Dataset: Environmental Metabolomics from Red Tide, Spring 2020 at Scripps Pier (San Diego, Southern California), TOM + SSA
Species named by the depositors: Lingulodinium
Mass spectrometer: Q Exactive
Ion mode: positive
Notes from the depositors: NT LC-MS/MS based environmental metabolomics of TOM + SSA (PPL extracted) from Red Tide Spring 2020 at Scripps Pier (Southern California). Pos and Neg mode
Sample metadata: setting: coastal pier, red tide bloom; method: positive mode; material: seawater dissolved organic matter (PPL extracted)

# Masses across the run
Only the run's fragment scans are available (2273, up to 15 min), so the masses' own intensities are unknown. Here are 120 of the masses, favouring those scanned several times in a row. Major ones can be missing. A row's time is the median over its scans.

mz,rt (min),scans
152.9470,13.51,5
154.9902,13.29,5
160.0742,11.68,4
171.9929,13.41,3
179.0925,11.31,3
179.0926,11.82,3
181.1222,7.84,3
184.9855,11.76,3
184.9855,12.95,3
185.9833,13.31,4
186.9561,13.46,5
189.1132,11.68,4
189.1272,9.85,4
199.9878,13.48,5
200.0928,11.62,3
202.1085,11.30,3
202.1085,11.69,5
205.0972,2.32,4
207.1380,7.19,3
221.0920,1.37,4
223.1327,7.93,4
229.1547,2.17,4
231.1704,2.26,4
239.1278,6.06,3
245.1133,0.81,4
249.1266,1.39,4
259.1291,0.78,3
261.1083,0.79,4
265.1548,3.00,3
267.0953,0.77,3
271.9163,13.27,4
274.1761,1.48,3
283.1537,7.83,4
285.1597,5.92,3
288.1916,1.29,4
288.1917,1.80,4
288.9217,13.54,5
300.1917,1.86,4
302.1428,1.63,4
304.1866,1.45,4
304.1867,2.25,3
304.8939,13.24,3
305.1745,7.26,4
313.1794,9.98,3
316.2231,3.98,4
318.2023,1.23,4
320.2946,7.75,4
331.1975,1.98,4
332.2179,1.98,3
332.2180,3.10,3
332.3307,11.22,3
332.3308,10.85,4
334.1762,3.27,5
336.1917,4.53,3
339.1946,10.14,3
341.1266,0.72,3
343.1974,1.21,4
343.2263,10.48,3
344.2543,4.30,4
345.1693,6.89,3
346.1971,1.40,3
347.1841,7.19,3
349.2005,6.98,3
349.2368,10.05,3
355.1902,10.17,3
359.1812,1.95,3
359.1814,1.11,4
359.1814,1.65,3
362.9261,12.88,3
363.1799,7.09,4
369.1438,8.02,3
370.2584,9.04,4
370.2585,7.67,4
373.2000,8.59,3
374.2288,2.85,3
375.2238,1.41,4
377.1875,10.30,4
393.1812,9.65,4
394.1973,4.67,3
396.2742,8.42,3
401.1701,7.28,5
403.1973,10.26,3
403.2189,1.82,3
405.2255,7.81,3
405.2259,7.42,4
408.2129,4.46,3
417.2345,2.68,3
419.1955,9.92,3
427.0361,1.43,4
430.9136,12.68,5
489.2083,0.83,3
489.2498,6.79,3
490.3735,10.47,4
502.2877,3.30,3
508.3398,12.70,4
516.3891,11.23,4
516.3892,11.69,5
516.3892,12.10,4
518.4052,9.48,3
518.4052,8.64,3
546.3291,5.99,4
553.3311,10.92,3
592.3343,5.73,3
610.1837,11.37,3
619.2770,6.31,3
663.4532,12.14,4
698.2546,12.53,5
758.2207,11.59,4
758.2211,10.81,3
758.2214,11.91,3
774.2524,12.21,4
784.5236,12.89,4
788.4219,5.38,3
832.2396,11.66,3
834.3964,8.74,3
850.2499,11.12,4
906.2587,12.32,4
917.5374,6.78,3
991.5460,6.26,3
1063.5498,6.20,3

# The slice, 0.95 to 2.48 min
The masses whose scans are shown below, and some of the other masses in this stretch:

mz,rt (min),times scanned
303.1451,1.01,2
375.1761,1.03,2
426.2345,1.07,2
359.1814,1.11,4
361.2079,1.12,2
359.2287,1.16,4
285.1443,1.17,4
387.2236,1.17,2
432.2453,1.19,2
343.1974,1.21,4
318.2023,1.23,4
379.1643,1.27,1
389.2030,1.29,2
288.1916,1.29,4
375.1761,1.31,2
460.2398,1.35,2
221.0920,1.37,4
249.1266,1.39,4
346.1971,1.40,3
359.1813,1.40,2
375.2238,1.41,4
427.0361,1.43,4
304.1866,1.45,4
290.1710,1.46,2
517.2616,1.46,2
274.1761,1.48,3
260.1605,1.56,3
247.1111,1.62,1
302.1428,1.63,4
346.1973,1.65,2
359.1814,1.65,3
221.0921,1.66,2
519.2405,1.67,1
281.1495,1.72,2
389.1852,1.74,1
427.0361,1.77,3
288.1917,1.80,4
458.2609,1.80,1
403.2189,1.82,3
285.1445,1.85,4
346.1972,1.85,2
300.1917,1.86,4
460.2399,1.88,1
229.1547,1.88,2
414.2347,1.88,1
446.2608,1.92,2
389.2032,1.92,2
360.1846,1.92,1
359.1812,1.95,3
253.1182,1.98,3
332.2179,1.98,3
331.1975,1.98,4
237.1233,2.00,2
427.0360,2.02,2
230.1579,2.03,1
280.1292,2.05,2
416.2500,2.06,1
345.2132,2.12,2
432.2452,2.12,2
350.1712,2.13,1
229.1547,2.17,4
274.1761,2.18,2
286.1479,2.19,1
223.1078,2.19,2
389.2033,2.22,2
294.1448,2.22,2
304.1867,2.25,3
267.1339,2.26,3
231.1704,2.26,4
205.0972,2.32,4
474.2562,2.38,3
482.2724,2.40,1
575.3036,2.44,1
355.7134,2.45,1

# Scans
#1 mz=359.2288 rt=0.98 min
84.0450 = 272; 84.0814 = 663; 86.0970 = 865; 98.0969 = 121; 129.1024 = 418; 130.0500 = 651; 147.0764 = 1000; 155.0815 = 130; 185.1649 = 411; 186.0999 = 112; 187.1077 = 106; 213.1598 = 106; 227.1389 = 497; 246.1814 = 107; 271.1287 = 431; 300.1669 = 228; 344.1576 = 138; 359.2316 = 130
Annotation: Likely formula C16H30N4O5 ([M+H]+, ion C16H31N4O5+). Estimated probability 0.96. Likely class: Polypeptides.
Assigned peaks: 84.0450 C4H6NO+; 84.0814 C5H10N+; 86.0970 C5H12N+; 98.0969 C6H12N+; 130.0500 C5H8NO3+; 147.0764 C5H11N2O3+; 155.0815 C7H11N2O2+; 185.1649 C10H21N2O+; 187.1077 C8H15N2O3+; 213.1598 C11H21N2O2+; 227.1389 C11H19N2O3+; 246.1814 C11H24N3O3+; 271.1287 C12H19N2O5+; 359.2316 C16H31N4O5+ (precursor)

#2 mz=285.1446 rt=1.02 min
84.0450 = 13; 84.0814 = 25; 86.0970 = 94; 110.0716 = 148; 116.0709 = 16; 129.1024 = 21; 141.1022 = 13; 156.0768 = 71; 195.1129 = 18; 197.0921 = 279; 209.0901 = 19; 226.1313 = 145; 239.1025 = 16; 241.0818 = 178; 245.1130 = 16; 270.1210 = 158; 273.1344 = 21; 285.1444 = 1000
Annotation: Formula C13H20N2O5, ion [M+H]+. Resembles Palythene (CC=CNC1=C(OC)C(=NCC(=O)O)CC(O)(CO)C1) but not peak for peak; possibly an isomer. The spectrum does not separate it from CCC=NC1=C(OC)C(=NCC(=O)O)CC(O)(CO)C1. Class: Carboxylic acids and derivatives.
Assigned peaks: 195.1129 C10H15N2O2+; 197.0921 C9H13N2O3+; 226.1313 C11H18N2O3+•; 239.1025 C11H15N2O4+; 241.0818 C10H13N2O5+; 270.1210 C12H18N2O5+•; 285.1444 C13H21N2O5+ (precursor)

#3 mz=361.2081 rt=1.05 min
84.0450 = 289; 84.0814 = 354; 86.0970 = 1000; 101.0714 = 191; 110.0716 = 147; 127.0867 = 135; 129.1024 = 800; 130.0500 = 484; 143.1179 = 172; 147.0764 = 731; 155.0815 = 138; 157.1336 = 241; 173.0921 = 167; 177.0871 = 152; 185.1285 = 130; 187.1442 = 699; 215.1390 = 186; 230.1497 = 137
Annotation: Likely formula C15H28N4O6 ([M+H]+, ion C15H29N4O6+). Estimated probability 0.96.
Assigned peaks: 84.0450 C4H6NO+; 84.0814 C5H10N+; 86.0970 C5H12N+; 101.0714 C4H9N2O+; 110.0716 C5H8N3+; 127.0867 C6H11N2O+; 130.0500 C5H8NO3+; 143.1179 C7H15N2O+; 147.0764 C5H11N2O3+; 155.0815 C7H11N2O2+; 157.1336 C8H17N2O+; 173.0921 C7H13N2O3+; 177.0871 C6H13N2O4+; 185.1285 C9H17N2O2+; 187.1442 C9H19N2O2+; 215.1390 C10H19N2O3+; 230.1497 C10H20N3O3+

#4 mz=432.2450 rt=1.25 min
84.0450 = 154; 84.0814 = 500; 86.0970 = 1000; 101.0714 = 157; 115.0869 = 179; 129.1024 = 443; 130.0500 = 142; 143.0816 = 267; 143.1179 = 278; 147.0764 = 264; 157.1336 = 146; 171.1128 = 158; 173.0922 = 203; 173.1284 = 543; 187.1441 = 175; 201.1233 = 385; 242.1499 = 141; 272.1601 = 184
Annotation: Ion formula probably C18H34N5O7+. Estimated probability 0.65.
Assigned peaks: 84.0450 C4H6NO+; 84.0814 C5H10N+; 86.0970 C5H12N+; 101.0714 C4H9N2O+; 115.0869 C5H11N2O+; 130.0500 C5H8NO3+; 143.0816 C6H11N2O2+; 143.1179 C7H15N2O+; 147.0764 C5H11N2O3+; 157.1336 C8H17N2O+; 171.1128 C8H15N2O2+; 173.0922 C7H13N2O3+; 173.1284 C8H17N2O2+; 187.1441 C9H19N2O2+; 201.1233 C9H17N2O3+; 242.1499 C11H20N3O3+; 272.1601 C12H22N3O4+

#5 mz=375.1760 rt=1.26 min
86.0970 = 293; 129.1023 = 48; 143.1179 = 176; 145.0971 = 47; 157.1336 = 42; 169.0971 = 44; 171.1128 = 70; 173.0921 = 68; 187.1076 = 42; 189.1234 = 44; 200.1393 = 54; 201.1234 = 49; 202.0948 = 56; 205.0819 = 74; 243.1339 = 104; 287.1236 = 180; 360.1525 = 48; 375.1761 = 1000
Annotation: Ion formula probably C16H27N2O8+. Estimated probability 0.61.
Assigned peaks: 86.0970 C5H12N+; 143.1179 C7H15N2O+; 145.0971 C6H13N2O2+; 157.1336 C8H17N2O+; 169.0971 C8H13N2O2+; 171.1128 C8H15N2O2+; 173.0921 C7H13N2O3+; 187.1076 C8H15N2O3+; 189.1234 C8H17N2O3+; 201.1234 C9H17N2O3+; 205.0819 C7H13N2O5+; 243.1339 C11H19N2O4+; 287.1236 C12H19N2O6+; 360.1525 C15H24N2O8+•; 375.1761 C16H27N2O8+ (precursor)

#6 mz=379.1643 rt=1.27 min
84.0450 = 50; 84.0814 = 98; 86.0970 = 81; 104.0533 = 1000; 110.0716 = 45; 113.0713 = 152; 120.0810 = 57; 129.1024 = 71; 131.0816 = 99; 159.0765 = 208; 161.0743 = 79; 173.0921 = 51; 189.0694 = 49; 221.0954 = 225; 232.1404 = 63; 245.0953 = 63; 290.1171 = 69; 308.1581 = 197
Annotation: Ion formula probably C14H27N4O6S+. Estimated probability 0.84.
Assigned peaks: 84.0450 C4H6NO+; 84.0814 C5H10N+; 86.0970 C5H12N+; 104.0533 C4H10NS+; 110.0716 C5H8N3+; 113.0713 C5H9N2O+; 131.0816 C5H11N2O2+; 159.0765 C6H11N2O3+; 161.0743 C6H13N2OS+; 173.0921 C7H13N2O3+; 189.0694 C7H13N2O2S+; 221.0954 C8H17N2O3S+; 245.0953 C10H17N2O3S+; 290.1171 C11H20N3O4S+

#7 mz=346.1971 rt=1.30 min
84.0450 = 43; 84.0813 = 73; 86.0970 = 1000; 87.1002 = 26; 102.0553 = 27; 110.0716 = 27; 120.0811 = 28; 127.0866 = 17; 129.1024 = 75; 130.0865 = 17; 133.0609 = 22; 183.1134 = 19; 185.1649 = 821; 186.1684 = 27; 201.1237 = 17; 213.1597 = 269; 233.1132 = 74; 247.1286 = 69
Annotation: Likely formula C15H27N3O6 ([M+H]+, ion C15H28N3O6+). Estimated probability 0.99. Likely class: Polypeptides.
Assigned peaks: 84.0450 C4H6NO+; 84.0813 C5H10N+; 86.0970 C5H12N+; 185.1649 C10H21N2O+; 213.1597 C11H21N2O2+; 233.1132 C9H17N2O5+; 247.1286 C10H19N2O5+

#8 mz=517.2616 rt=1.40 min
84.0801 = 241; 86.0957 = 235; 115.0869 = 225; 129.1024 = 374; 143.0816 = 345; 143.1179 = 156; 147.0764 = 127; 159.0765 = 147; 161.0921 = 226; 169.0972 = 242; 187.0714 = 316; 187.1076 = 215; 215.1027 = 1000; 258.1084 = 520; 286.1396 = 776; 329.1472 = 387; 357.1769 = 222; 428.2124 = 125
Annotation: Ion formula probably C21H37N6O9+. The call may need more than this one scan. Estimated probability 0.55.
Assigned peaks: 84.0801 C5H10N+; 86.0957 C5H12N+; 115.0869 C5H11N2O+; 143.0816 C6H11N2O2+; 143.1179 C7H15N2O+; 147.0764 C5H11N2O3+; 159.0765 C6H11N2O3+; 161.0921 C6H13N2O3+; 169.0972 C8H13N2O2+; 187.0714 C7H11N2O4+; 187.1076 C8H15N2O3+; 215.1027 C9H15N2O4+; 258.1084 C10H16N3O5+; 286.1396 C12H20N3O5+; 329.1472 C13H21N4O6+; 357.1769 C15H25N4O6+

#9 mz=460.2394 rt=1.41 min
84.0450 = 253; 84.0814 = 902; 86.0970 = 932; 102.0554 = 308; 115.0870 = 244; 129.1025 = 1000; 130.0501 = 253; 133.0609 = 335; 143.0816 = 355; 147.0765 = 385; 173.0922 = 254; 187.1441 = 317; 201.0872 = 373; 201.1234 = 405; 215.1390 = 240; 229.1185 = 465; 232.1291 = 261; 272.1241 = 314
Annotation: Likely formula C19H33N5O8 ([M+H]+, ion C19H34N5O8+). A better scan would help confirm this. Estimated probability 0.84.
Assigned peaks: 84.0450 C4H6NO+; 84.0814 C5H10N+; 86.0970 C5H12N+; 102.0554 C4H8NO2+; 115.0870 C5H11N2O+; 130.0501 C5H8NO3+; 133.0609 C4H9N2O3+; 143.0816 C6H11N2O2+; 147.0765 C5H11N2O3+; 173.0922 C7H13N2O3+; 187.1441 C9H19N2O2+; 201.0872 C8H13N2O4+; 201.1234 C9H17N2O3+; 215.1390 C10H19N2O3+; 229.1185 C10H17N2O4+; 232.1291 C9H18N3O4+; 272.1241 C11H18N3O5+

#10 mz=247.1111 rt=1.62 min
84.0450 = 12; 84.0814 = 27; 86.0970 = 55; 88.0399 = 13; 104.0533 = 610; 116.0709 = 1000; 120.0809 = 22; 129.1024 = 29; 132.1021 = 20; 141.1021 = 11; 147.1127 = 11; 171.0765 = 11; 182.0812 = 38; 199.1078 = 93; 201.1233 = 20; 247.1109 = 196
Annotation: Tentatively Methionylproline, CSCCC(N)C(=O)N1CCCC1C(=O)O or a related isomer (C10H18N2O3S, [M+H]+). Estimated probability 0.52. Likely class: Carboxylic acids and derivatives.
Possible structures for C10H18N2O3S [M+H]+ (probability): Methionylproline, CSCCC(N)C(=O)N1CCCC1C(=O)O 0.46; something else 0.54
Assigned peaks: 86.0970 C5H12N+; 104.0533 C4H10NS+; 116.0709 C5H10NO2+; 199.1078 C9H15N2O3+; 247.1109 C10H19N2O3S+ (precursor)

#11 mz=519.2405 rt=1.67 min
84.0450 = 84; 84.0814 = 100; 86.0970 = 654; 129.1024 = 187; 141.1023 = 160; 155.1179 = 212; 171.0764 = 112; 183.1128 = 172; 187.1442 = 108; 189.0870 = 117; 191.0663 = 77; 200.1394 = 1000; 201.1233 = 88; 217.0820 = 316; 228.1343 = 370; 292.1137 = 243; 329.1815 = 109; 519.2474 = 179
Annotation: Fragments with one fitting formula: 171.0764 C7H11N2O3+, 155.1179 C8H15N2O+, 141.1023 C7H13N2O+, 86.0970 C5H12N+, 84.0814 C5H10N+, 84.0450 C4H6NO+. Commonly read as 86.0970 (leucine or isoleucine immonium), though other structures fit. Candidate ion formulas, none certain: C20H35N6O10+ 0.15. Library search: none.

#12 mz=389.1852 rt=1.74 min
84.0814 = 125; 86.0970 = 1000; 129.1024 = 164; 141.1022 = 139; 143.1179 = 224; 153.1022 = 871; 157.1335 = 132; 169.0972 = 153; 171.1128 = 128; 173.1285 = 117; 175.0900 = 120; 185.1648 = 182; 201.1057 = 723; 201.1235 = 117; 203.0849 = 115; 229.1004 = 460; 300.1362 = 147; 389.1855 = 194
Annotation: Ion formula probably C16H29N4O5S+. Estimated probability 0.62.
Assigned peaks: 84.0814 C5H10N+; 86.0970 C5H12N+; 141.1022 C7H13N2O+; 143.1179 C7H15N2O+; 153.1022 C8H13N2O+; 157.1335 C8H17N2O+; 169.0972 C8H13N2O2+; 171.1128 C8H15N2O2+; 173.1285 C8H17N2O2+; 175.0900 C7H15N2OS+; 185.1648 C10H21N2O+; 201.1057 C9H17N2OS+; 201.1235 C9H17N2O3+; 203.0849 C8H15N2O2S+; 229.1004 C10H17N2O2S+; 389.1855 C16H29N4O5S+ (precursor)

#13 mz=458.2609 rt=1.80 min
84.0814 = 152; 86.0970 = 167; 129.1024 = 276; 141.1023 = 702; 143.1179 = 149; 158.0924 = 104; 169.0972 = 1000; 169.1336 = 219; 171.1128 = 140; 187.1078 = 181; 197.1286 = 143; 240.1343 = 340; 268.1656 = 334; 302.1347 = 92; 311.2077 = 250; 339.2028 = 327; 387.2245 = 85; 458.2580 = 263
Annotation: Likely formula C20H35N5O7 ([M+H]+, ion C20H36N5O7+). Estimated probability 0.79.
Assigned peaks: 84.0814 C5H10N+; 86.0970 C5H12N+; 141.1023 C7H13N2O+; 143.1179 C7H15N2O+; 158.0924 C6H12N3O2+; 169.0972 C8H13N2O2+; 169.1336 C9H17N2O+; 171.1128 C8H15N2O2+; 187.1078 C8H15N2O3+; 197.1286 C10H17N2O2+; 240.1343 C11H18N3O3+; 268.1656 C13H22N3O3+; 302.1347 C12H20N3O6+; 339.2028 C16H27N4O4+; 387.2245 C17H31N4O6+; 458.2580 C20H36N5O7+ (precursor)

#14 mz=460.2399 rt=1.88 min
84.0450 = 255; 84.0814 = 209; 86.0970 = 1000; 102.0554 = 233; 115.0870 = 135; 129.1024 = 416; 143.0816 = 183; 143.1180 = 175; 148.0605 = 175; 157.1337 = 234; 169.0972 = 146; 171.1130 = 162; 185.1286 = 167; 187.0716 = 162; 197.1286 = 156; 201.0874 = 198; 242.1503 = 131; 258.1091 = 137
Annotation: Ion formula probably C19H34N5O8+. The call may need more than this one scan. Estimated probability 0.52.
Assigned peaks: 84.0450 C4H6NO+; 84.0814 C5H10N+; 86.0970 C5H12N+; 102.0554 C4H8NO2+; 115.0870 C5H11N2O+; 143.0816 C6H11N2O2+; 143.1180 C7H15N2O+; 148.0605 C5H10NO4+; 157.1337 C8H17N2O+; 169.0972 C8H13N2O2+; 171.1130 C8H15N2O2+; 185.1286 C9H17N2O2+; 187.0716 C7H11N2O4+; 197.1286 C10H17N2O2+; 201.0874 C8H13N2O4+; 242.1503 C11H20N3O3+; 258.1091 C10H16N3O5+

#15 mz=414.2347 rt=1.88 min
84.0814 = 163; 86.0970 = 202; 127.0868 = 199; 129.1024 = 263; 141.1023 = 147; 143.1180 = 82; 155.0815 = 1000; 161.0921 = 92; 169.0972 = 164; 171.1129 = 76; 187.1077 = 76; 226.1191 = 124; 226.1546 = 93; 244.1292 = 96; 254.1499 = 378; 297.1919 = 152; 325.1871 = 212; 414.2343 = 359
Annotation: Likely formula C18H31N5O6 ([M+H]+, ion C18H32N5O6+). Estimated probability 0.77.
Assigned peaks: 84.0814 C5H10N+; 86.0970 C5H12N+; 127.0868 C6H11N2O+; 141.1023 C7H13N2O+; 143.1180 C7H15N2O+; 155.0815 C7H11N2O2+; 161.0921 C6H13N2O3+; 169.0972 C8H13N2O2+; 171.1129 C8H15N2O2+; 187.1077 C8H15N2O3+; 226.1191 C10H16N3O3+; 226.1546 C11H20N3O2+; 244.1292 C10H18N3O4+; 254.1499 C12H20N3O3+; 297.1919 C14H25N4O3+; 325.1871 C15H25N4O4+; 414.2343 C18H32N5O6+ (precursor)

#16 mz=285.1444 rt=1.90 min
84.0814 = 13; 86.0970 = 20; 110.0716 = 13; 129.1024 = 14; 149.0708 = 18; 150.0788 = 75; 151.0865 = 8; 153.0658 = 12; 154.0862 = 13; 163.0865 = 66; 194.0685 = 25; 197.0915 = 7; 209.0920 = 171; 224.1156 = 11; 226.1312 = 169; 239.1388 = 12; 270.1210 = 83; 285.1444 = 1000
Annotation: [M+H]+ of C13H20N2O5, probably Palythene, CC=CNC1=C(OC)C(=NCC(=O)O)CC(O)(CO)C1. Estimated probability 0.73. Likely class: Carboxylic acids and derivatives.
Possible structures for C13H20N2O5 [M+H]+ (probability): Palythene, CC=CNC1=C(OC)C(=NCC(=O)O)CC(O)(CO)C1 0.73; something else 0.27
Assigned peaks: 84.0814 C5H10N+; 86.0970 C5H12N+; 149.0708 C8H9N2O+; 150.0788 C8H10N2O+•; 151.0865 C8H11N2O+; 153.0658 C7H9N2O2+; 154.0862 C8H12NO2+; 163.0865 C9H11N2O+; 194.0685 C9H10N2O3+•; 209.0920 C10H13N2O3+; 226.1312 C11H18N2O3+•; 239.1388 C12H19N2O3+; 270.1210 C12H18N2O5+•; 285.1444 C13H21N2O5+ (precursor)

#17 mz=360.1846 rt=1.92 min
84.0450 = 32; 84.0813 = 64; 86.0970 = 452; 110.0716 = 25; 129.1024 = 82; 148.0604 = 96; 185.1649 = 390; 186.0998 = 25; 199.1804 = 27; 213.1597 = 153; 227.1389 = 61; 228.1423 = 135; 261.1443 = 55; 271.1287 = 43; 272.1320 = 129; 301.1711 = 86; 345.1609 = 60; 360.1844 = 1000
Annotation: Ion formula probably C16H27N2O7+. What was isolated is the M+1 isotope of that ion. Estimated probability 0.68.

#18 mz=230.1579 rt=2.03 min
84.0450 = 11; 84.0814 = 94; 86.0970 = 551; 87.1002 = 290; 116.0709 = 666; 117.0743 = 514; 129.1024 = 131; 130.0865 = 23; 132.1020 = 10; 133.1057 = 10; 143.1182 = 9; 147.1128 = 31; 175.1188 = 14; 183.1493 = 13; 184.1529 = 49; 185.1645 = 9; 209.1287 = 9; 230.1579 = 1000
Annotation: Likely formula C11H20N2O3 ([M+H]+, ion C11H21N2O3+). Estimated probability 0.93. Likely class: Carboxylic acids and derivatives. What was isolated is the M+1 isotope of that ion.

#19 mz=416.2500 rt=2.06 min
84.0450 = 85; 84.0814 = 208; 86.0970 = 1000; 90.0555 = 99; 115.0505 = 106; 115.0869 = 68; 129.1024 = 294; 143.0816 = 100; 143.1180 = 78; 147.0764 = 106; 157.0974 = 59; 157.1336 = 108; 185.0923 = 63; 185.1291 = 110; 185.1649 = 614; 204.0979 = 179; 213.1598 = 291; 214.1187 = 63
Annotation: Likely formula C18H33N5O6 ([M+H]+, ion C18H34N5O6+). Estimated probability 0.82.
Possible structures for C18H33N5O6 [M+H]+ (probability): CC(C)CC(N)C(=O)NC(C)C(=O)NC(C)C(=O)NC(C)C(=O)NC(C)C(=O)O 0.10; something else 0.90
Assigned peaks: 84.0450 C4H6NO+; 84.0814 C5H10N+; 86.0970 C5H12N+; 90.0555 C3H8NO2+; 115.0505 C4H7N2O2+; 115.0869 C5H11N2O+; 143.0816 C6H11N2O2+; 143.1180 C7H15N2O+; 147.0764 C5H11N2O3+; 157.0974 C7H13N2O2+; 157.1336 C8H17N2O+; 185.0923 C8H13N2O3+; 185.1291 C9H17N2O2+; 185.1649 C10H21N2O+; 204.0979 C7H14N3O4+; 213.1598 C11H21N2O2+; 214.1187 C9H16N3O3+

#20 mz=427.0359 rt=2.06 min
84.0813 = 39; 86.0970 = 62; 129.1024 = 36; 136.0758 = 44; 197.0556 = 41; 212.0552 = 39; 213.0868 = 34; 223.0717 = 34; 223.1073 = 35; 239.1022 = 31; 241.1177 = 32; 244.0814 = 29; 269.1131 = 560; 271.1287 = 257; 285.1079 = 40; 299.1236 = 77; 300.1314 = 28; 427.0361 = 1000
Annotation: Fragments with one fitting formula: 136.0758 C8H10NO+, 86.0970 C5H12N+, 84.0813 C5H10N+. No confident formula. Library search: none.

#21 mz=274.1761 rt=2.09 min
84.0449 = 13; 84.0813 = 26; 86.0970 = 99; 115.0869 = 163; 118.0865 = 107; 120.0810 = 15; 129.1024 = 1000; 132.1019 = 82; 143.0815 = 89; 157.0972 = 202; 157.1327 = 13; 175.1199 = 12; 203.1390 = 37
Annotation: Tentatively Gly-Val-Val, CC(C)C(NC(=O)C(NC(=O)CN)C(C)C)C(=O)O or a related isomer (C12H23N3O4, [M+H]+). Estimated probability 0.60.
Assigned peaks: 86.0970 C5H12N+; 115.0869 C5H11N2O+; 118.0865 C5H12NO2+; 132.1019 C6H14NO2+; 143.0815 C6H11N2O2+; 157.0972 C7H13N2O2+

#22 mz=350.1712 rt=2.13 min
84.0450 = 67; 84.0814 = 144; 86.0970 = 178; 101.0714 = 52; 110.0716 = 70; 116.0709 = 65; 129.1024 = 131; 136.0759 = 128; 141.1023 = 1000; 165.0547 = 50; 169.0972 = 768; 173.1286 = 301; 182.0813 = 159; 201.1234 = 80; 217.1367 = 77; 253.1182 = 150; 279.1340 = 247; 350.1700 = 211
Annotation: Tentatively Pro-Ala-Tyr, CC(NC(=O)C1CCCN1)C(=O)NC(Cc1ccc(O)cc1)C(=O)O or a related isomer (C17H23N3O5, [M+H]+). Estimated probability 0.52.
Possible structures for C17H23N3O5 [M+H]+ (probability): Pro-Ala-Tyr, CC(NC(=O)C1CCCN1)C(=O)NC(Cc1ccc(O)cc1)C(=O)O 0.26; something else 0.74
Assigned peaks: 84.0450 C4H6NO+; 84.0814 C5H10N+; 86.0970 C5H12N+; 101.0714 C4H9N2O+; 110.0716 C5H8N3+; 116.0709 C5H10NO2+; 136.0759 C8H10NO+; 141.1023 C7H13N2O+; 165.0547 C9H9O3+; 169.0972 C8H13N2O2+; 173.1286 C8H17N2O2+; 182.0813 C9H12NO3+; 201.1234 C9H17N2O3+; 253.1182 C12H17N2O4+; 279.1340 C14H19N2O4+; 350.1700 C17H24N3O5+ (precursor)

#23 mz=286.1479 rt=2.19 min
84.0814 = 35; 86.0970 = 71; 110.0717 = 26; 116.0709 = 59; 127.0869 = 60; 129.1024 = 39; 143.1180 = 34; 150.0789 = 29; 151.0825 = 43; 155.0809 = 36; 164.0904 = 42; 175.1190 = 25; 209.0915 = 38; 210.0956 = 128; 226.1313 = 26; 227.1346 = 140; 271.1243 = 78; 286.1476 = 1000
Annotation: Fragments with one fitting formula: 127.0869 C6H11N2O+, 116.0709 C5H10NO2+, 86.0970 C5H12N+, 84.0814 C5H10N+. Commonly read as 86.0970 (leucine or isoleucine immonium), 84.0814 (lysine or pipecolate immonium), though other structures fit. Candidate ion formulas, none certain: C14H24NO3S+ 0.11. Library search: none.

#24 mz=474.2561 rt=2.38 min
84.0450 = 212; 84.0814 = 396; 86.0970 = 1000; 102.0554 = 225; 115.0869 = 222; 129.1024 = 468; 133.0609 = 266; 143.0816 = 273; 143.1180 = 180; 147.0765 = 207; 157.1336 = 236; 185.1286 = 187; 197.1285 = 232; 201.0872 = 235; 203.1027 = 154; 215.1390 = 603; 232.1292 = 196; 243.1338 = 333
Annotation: Ion formula probably C20H36N5O8+. Estimated probability 0.51.
Assigned peaks: 84.0450 C4H6NO+; 84.0814 C5H10N+; 86.0970 C5H12N+; 102.0554 C4H8NO2+; 115.0869 C5H11N2O+; 133.0609 C4H9N2O3+; 143.0816 C6H11N2O2+; 143.1180 C7H15N2O+; 147.0765 C5H11N2O3+; 157.1336 C8H17N2O+; 185.1286 C9H17N2O2+; 197.1285 C10H17N2O2+; 201.0872 C8H13N2O4+; 203.1027 C8H15N2O4+; 215.1390 C10H19N2O3+; 232.1292 C9H18N3O4+; 243.1338 C11H19N2O4+

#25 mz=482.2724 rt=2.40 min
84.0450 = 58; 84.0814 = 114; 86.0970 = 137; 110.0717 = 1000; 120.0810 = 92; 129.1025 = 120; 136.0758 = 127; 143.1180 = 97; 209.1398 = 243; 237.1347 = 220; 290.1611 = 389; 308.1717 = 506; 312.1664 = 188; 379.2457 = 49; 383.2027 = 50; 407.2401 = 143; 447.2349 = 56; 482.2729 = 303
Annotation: Fragments with one fitting formula: 143.1180 C7H15N2O+, 136.0758 C8H10NO+, 110.0717 C5H8N3+, 86.0970 C5H12N+, 84.0814 C5H10N+, 84.0450 C4H6NO+. Commonly read as 110.0717 (histidine immonium), though other structures fit. No confident formula. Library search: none.

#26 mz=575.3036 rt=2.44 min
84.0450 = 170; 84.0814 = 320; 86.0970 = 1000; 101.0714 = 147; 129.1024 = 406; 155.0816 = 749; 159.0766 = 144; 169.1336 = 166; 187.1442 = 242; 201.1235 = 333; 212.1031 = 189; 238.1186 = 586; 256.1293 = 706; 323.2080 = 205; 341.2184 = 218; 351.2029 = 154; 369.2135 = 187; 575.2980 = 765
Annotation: Fragments with one fitting formula: 169.1336 C9H17N2O+, 159.0766 C6H11N2O3+, 155.0816 C7H11N2O2+, 101.0714 C4H9N2O+, 86.0970 C5H12N+, 84.0814 C5H10N+, 84.0450 C4H6NO+. Commonly read as 86.0970 (leucine or isoleucine immonium), 84.0814 (lysine or pipecolate immonium), 84.0450 (glutamate or glutamine fragment), though other structures fit. Candidate ion formulas, none certain: C24H43N6O10+ 0.11. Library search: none.

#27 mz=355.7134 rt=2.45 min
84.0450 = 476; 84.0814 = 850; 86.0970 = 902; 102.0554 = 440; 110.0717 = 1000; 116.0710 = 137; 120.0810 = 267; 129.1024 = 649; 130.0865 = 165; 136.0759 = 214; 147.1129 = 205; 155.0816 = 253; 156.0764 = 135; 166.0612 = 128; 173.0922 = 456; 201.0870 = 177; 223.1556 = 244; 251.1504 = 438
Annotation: Fragments with one fitting formula: 155.0816 C7H11N2O2+, 147.1129 C6H15N2O2+, 136.0759 C8H10NO+, 130.0865 C6H12NO2+, 116.0710 C5H10NO2+, 110.0717 C5H8N3+, 102.0554 C4H8NO2+, 86.0970 C5H12N+, 84.0814 C5H10N+, 84.0450 C4H6NO+. Commonly read as 136.0759 (tyrosine immonium), 110.0717 (histidine immonium), 86.0970 (leucine or isoleucine immonium), though other structures fit. No confident formula. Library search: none.

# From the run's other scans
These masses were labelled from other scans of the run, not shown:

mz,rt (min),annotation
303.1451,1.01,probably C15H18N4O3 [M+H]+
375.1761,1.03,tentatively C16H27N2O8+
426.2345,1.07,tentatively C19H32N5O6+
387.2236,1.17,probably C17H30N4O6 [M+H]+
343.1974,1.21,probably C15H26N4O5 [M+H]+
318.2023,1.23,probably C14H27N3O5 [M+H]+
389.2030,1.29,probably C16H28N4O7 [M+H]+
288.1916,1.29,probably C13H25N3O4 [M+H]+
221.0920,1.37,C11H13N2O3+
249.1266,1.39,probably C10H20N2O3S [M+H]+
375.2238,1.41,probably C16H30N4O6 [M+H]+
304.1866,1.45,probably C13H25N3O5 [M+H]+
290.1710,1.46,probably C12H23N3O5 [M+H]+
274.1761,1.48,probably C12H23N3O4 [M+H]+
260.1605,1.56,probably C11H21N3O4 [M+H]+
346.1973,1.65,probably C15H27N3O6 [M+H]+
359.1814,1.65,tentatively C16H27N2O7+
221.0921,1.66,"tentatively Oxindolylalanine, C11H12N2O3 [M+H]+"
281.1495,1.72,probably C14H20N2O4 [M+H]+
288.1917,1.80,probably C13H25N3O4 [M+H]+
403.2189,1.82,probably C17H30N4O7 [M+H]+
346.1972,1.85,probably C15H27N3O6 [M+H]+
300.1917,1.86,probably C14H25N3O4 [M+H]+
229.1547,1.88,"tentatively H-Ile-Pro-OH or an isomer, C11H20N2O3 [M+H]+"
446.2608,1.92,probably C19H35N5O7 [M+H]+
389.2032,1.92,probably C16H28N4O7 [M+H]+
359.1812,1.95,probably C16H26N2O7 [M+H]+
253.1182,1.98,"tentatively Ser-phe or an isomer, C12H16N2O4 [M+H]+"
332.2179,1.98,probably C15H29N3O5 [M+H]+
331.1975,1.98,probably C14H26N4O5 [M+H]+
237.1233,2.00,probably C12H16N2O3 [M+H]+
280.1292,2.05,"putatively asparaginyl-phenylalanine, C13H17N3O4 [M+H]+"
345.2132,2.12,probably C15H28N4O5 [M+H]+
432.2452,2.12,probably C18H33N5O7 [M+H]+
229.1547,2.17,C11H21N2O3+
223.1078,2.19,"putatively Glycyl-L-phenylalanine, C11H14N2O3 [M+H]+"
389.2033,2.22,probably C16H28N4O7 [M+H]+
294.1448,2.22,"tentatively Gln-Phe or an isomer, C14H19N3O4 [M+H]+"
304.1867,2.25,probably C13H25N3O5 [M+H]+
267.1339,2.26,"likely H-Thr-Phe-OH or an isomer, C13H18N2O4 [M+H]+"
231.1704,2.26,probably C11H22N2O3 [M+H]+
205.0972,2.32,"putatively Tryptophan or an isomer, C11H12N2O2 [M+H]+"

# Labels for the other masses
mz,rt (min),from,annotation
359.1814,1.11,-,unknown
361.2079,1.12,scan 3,probably C15H28N4O6 [M+H]+
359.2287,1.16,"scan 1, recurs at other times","probably C16H30N4O5 [M+H]+ (perhaps background, or a peak's tail)"
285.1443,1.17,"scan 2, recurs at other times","tentatively Palythene or an isomer, C13H20N2O5 [M+H]+ (perhaps background, or a peak's tail)"
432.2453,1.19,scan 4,tentatively C18H34N5O7+
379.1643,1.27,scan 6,tentatively C14H27N4O6S+
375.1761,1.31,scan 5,tentatively C16H27N2O8+
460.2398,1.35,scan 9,probably C19H33N5O8 [M+H]+
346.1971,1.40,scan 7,probably C15H27N3O6 [M+H]+
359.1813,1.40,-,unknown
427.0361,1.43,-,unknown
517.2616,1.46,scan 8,tentatively C21H37N6O9+
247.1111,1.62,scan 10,"tentatively Methionylproline or an isomer, C10H18N2O3S [M+H]+"
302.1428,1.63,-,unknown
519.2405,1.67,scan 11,unknown
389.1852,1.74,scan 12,tentatively C16H29N4O5S+
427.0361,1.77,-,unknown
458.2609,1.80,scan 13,probably C20H35N5O7 [M+H]+
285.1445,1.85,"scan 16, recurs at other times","likely Palythene, C13H20N2O5 [M+H]+ (perhaps background, or a peak's tail)"
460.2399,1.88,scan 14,tentatively C19H34N5O8+
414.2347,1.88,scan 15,probably C18H31N5O6 [M+H]+
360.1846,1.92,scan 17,perhaps an isotope peak of C16H27N2O7+
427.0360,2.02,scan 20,unknown
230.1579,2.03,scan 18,perhaps an isotope peak of C11H21N2O3+
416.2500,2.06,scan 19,probably C18H33N5O6 [M+H]+
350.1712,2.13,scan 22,"tentatively Pro-Ala-Tyr or an isomer, C17H23N3O5 [M+H]+"
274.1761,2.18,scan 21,"tentatively Gly-Val-Val or an isomer, C12H23N3O4 [M+H]+"
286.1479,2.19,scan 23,unknown
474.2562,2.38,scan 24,tentatively C20H36N5O8+
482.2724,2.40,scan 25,unknown
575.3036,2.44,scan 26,unknown
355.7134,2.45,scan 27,unknown